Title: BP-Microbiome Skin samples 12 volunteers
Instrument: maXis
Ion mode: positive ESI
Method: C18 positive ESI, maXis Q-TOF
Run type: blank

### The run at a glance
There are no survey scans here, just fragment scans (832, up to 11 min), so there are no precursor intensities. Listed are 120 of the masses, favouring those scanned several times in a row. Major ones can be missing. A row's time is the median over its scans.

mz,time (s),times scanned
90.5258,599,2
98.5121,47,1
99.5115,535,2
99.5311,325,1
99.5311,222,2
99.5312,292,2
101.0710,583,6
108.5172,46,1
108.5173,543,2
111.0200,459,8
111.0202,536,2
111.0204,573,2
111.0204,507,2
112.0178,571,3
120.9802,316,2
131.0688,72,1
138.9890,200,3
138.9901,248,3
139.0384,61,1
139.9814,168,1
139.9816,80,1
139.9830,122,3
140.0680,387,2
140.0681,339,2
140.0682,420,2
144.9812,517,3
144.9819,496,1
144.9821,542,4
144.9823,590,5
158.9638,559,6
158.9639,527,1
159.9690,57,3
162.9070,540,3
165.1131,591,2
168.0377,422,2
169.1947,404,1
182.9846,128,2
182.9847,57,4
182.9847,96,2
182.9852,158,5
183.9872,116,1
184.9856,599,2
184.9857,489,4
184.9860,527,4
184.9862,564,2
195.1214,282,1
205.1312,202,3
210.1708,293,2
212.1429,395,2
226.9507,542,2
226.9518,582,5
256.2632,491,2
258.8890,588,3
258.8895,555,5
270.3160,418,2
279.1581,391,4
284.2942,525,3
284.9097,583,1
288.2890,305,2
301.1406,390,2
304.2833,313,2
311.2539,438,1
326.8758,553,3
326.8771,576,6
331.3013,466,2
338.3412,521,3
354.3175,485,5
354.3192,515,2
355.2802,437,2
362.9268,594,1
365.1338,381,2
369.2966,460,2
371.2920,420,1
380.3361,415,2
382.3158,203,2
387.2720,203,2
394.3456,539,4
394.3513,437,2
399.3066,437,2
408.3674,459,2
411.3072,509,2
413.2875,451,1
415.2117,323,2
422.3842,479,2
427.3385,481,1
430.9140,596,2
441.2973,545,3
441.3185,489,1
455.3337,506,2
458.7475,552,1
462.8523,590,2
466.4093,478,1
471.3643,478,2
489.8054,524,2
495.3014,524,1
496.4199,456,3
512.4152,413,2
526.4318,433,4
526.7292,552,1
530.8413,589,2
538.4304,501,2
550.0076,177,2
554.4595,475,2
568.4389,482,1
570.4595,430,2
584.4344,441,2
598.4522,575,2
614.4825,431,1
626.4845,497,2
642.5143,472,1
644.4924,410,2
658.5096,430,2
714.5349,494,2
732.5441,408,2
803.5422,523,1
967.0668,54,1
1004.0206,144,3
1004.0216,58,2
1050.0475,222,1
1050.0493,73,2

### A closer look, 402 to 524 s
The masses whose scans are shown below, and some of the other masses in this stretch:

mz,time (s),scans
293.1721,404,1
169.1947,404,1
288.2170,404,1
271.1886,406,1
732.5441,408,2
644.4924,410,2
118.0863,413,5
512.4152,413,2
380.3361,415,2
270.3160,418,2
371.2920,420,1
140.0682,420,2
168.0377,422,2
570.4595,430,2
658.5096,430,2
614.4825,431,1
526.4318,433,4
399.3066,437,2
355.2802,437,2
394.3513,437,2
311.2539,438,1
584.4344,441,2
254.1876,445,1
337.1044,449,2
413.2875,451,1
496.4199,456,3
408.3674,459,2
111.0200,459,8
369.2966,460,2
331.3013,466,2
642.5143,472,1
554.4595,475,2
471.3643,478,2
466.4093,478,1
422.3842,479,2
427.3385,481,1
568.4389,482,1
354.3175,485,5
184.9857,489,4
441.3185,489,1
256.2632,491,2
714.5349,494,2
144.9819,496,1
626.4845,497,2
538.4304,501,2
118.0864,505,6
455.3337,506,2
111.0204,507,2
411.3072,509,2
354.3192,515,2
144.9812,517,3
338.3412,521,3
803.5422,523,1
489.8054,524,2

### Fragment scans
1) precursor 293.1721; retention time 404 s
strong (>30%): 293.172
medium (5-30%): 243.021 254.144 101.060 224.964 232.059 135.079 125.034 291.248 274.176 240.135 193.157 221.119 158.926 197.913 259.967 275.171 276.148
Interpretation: Best ion formula, uncertain: C15H26NaO4+. Another ion of the same compound would help confirm this.

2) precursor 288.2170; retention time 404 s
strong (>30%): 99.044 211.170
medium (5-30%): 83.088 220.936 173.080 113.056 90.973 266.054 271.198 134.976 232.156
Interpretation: Best ion formula, uncertain: C15H30NO4+.
Annotated peaks:
m/z 232.156 C11H22NO4+ loss of C4H8
m/z 211.170 C13H23O2+ loss of C2H7NO2
m/z 173.080 C8H13O4+
m/z 99.044 C5H7O2+

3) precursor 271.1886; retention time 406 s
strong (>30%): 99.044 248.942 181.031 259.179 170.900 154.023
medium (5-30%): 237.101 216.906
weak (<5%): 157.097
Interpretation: Best ion formula, uncertain: C15H27O4+. Another ion of the same compound would help confirm this. Much of the strong signal is not assigned to this ion.

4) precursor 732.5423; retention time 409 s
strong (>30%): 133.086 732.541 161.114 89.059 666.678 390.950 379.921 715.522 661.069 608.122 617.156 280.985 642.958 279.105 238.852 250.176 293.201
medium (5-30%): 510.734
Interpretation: Best ion formula, uncertain: C36H78NO13+. A better scan would help confirm this. Much of the strong signal is not assigned to this ion.

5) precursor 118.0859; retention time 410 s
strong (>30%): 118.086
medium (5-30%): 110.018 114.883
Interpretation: Best ion formula, uncertain: C5H12NO2+. A better scan would help confirm this.

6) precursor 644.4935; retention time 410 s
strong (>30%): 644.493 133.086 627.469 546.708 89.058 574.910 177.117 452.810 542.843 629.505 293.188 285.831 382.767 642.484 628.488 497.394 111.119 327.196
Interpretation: Tentatively CCCCCCCCCCCCOCCOCCOCCOCCOCCOCCOCCOCCOCCOCCO or a related isomer (C32H66O11, [M+NH4]+). Much of the strong signal is not assigned to this ion.

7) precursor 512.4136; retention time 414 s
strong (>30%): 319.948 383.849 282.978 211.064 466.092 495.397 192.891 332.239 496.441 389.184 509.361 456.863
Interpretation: Best ion formula, uncertain: C26H58NO8+. A better scan would help confirm this. Much of the strong signal is not assigned to this ion.

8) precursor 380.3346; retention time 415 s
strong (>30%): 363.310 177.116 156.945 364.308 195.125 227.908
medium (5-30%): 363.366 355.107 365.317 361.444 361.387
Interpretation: Best ion formula, uncertain: C20H46NO5+. A better scan would help confirm this.

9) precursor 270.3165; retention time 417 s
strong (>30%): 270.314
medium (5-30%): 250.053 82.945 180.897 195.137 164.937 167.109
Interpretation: Best ion formula, uncertain: C18H40N+. A better scan would help confirm this.

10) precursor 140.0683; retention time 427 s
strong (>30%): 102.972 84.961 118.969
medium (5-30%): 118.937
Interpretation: Best ion formula, uncertain: C5H11NNaO2+. Another ion of the same compound would help confirm this. Much of the strong signal is not assigned to this ion.

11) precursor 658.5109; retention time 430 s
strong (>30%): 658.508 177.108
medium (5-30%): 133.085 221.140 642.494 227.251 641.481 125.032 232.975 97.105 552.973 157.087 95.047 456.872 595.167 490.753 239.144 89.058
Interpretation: Best ion formula, uncertain: C33H72NO11+.

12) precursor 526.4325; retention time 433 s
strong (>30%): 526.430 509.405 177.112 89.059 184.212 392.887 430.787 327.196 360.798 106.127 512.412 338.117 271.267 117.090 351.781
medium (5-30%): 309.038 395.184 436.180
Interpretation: Best ion formula, uncertain: C27H60NO8+. A better scan would help confirm this. Much of the strong signal is not assigned to this ion.

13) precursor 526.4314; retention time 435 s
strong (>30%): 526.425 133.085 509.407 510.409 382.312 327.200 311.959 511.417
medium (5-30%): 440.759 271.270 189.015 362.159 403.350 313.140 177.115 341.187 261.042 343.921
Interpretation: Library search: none. Formula: undetermined. Precursor loses NH3 to 509.407.

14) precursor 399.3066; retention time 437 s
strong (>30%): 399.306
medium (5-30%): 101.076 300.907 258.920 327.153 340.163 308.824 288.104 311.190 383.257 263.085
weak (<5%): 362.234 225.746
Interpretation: Best ion formula, uncertain: C21H44NaO5+. Another ion of the same compound would help confirm this.

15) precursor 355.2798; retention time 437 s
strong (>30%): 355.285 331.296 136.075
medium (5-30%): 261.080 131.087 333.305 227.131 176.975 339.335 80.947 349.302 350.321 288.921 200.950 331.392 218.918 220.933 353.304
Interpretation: Best ion formula, uncertain: C19H40NaO4+. Another ion of the same compound would help confirm this. Much of the strong signal is not assigned to this ion.

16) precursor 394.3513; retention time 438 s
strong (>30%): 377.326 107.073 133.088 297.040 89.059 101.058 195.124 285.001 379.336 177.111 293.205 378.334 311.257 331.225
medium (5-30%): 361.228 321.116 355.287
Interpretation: The ion is C21H48NO5+. A better scan would help confirm this.

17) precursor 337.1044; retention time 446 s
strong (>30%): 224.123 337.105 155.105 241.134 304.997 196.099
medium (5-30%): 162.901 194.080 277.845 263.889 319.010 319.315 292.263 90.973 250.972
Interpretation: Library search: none. Tentative formulas, best first: C16H21N2O2S2+ 0.09.

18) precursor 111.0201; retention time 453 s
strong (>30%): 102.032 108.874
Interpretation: Best ion formula, uncertain: C2H8O3P+. A better scan would help confirm this.

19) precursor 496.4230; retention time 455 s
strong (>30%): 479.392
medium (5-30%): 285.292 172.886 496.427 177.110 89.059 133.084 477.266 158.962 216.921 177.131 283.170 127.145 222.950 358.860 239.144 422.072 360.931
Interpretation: Best ion formula, uncertain: C26H58NO7+. Much of the strong signal is not assigned to this ion.

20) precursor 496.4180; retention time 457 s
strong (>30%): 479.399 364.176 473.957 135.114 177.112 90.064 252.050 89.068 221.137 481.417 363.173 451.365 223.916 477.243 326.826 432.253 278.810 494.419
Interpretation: Best ion formula, uncertain: C26H58NO7+. A better scan would help confirm this. Much of the strong signal is not assigned to this ion.

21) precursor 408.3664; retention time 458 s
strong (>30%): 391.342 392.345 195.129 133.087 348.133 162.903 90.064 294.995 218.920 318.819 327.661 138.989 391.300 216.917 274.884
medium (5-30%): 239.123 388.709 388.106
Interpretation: Best ion formula, uncertain: C22H50NO5+. A better scan would help confirm this. Much of the strong signal is not assigned to this ion.

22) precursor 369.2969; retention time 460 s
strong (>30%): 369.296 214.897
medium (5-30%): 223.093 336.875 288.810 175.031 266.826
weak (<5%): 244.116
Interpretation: Best ion formula, uncertain: C20H42NaO4+. Another ion of the same compound would help confirm this. Much of the strong signal is not assigned to this ion.

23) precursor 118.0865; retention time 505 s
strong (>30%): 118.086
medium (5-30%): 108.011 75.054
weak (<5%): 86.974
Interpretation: Best ion formula, uncertain: C5H12NO2+.

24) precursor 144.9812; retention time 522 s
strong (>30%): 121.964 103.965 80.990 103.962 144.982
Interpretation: Probably not a sample metabolite as such: iron adduct ion, FeC3H7NO2+. A better scan would help confirm this.

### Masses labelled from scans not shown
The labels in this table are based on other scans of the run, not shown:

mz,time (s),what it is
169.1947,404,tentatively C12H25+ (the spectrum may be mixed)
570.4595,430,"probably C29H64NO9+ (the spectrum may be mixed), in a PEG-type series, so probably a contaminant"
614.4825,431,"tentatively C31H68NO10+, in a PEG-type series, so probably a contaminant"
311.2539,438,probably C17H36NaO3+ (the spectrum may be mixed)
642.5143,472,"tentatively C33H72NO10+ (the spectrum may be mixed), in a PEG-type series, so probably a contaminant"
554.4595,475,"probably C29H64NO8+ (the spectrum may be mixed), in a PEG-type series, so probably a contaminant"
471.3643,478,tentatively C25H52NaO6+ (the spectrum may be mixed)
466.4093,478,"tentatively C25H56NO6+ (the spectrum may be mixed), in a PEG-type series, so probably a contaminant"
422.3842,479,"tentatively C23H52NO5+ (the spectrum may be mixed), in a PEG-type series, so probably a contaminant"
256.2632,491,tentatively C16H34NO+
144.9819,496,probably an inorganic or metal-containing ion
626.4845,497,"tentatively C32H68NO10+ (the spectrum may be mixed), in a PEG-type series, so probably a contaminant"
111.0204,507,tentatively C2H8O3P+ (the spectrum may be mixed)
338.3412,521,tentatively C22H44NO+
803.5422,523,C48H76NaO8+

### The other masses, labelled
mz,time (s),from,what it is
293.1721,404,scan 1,tentatively C15H26NaO4+
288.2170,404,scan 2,tentatively C15H30NO4+
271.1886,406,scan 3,tentatively C15H27O4+ (the spectrum may be mixed)
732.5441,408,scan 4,"tentatively C36H78NO13+ (the spectrum may be mixed), in a PEG-type series, so probably a contaminant"
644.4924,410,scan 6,"tentatively CCCCCCCCCCCCOCCOCCOCCOCCOCCOCCOCCOCCOCCOCCO or an isomer, C32H66O11 [M+NH4]+ (the spectrum may be mixed), usually a lab contaminant"
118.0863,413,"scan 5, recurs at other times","tentatively C5H12NO2+ (perhaps background, or a peak's tail)"
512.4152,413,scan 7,"tentatively C26H58NO8+ (the spectrum may be mixed), in a PEG-type series, so probably a contaminant"
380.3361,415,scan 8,tentatively C20H46NO5+
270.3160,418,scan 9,tentatively C18H40N+
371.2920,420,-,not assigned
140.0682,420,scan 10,tentatively C5H11NNaO2+ (the spectrum may be mixed)
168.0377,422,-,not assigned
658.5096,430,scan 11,"tentatively C33H72NO11+, in a PEG-type series, so probably a contaminant"
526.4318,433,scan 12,"tentatively C27H60NO8+ (the spectrum may be mixed), in a PEG-type series, so probably a contaminant"
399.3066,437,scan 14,tentatively C21H44NaO5+
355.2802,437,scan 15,tentatively C19H40NaO4+ (the spectrum may be mixed)
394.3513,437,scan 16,"probably C21H48NO5+, in a PEG-type series, so probably a contaminant"
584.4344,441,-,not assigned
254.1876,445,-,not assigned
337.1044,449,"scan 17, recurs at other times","not assigned (perhaps background, or a peak's tail)"
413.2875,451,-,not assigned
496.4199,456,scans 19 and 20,tentatively C26H58NO7+ (the spectrum may be mixed)
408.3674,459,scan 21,tentatively C22H50NO5+ (the spectrum may be mixed)
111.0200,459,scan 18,tentatively C2H8O3P+
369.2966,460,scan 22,tentatively C20H42NaO4+ (the spectrum may be mixed)
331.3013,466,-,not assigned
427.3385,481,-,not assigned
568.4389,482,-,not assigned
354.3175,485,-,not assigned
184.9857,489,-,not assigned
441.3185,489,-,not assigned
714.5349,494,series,"probably an ethoxylated polymer, in a series with steps of C2H4O"
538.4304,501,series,"probably an ethoxylated polymer, in a series with steps of C2H4O"
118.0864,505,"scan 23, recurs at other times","tentatively C5H12NO2+ (perhaps background, or a peak's tail)"
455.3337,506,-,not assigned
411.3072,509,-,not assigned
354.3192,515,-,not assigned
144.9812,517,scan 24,probably an iron adduct ion
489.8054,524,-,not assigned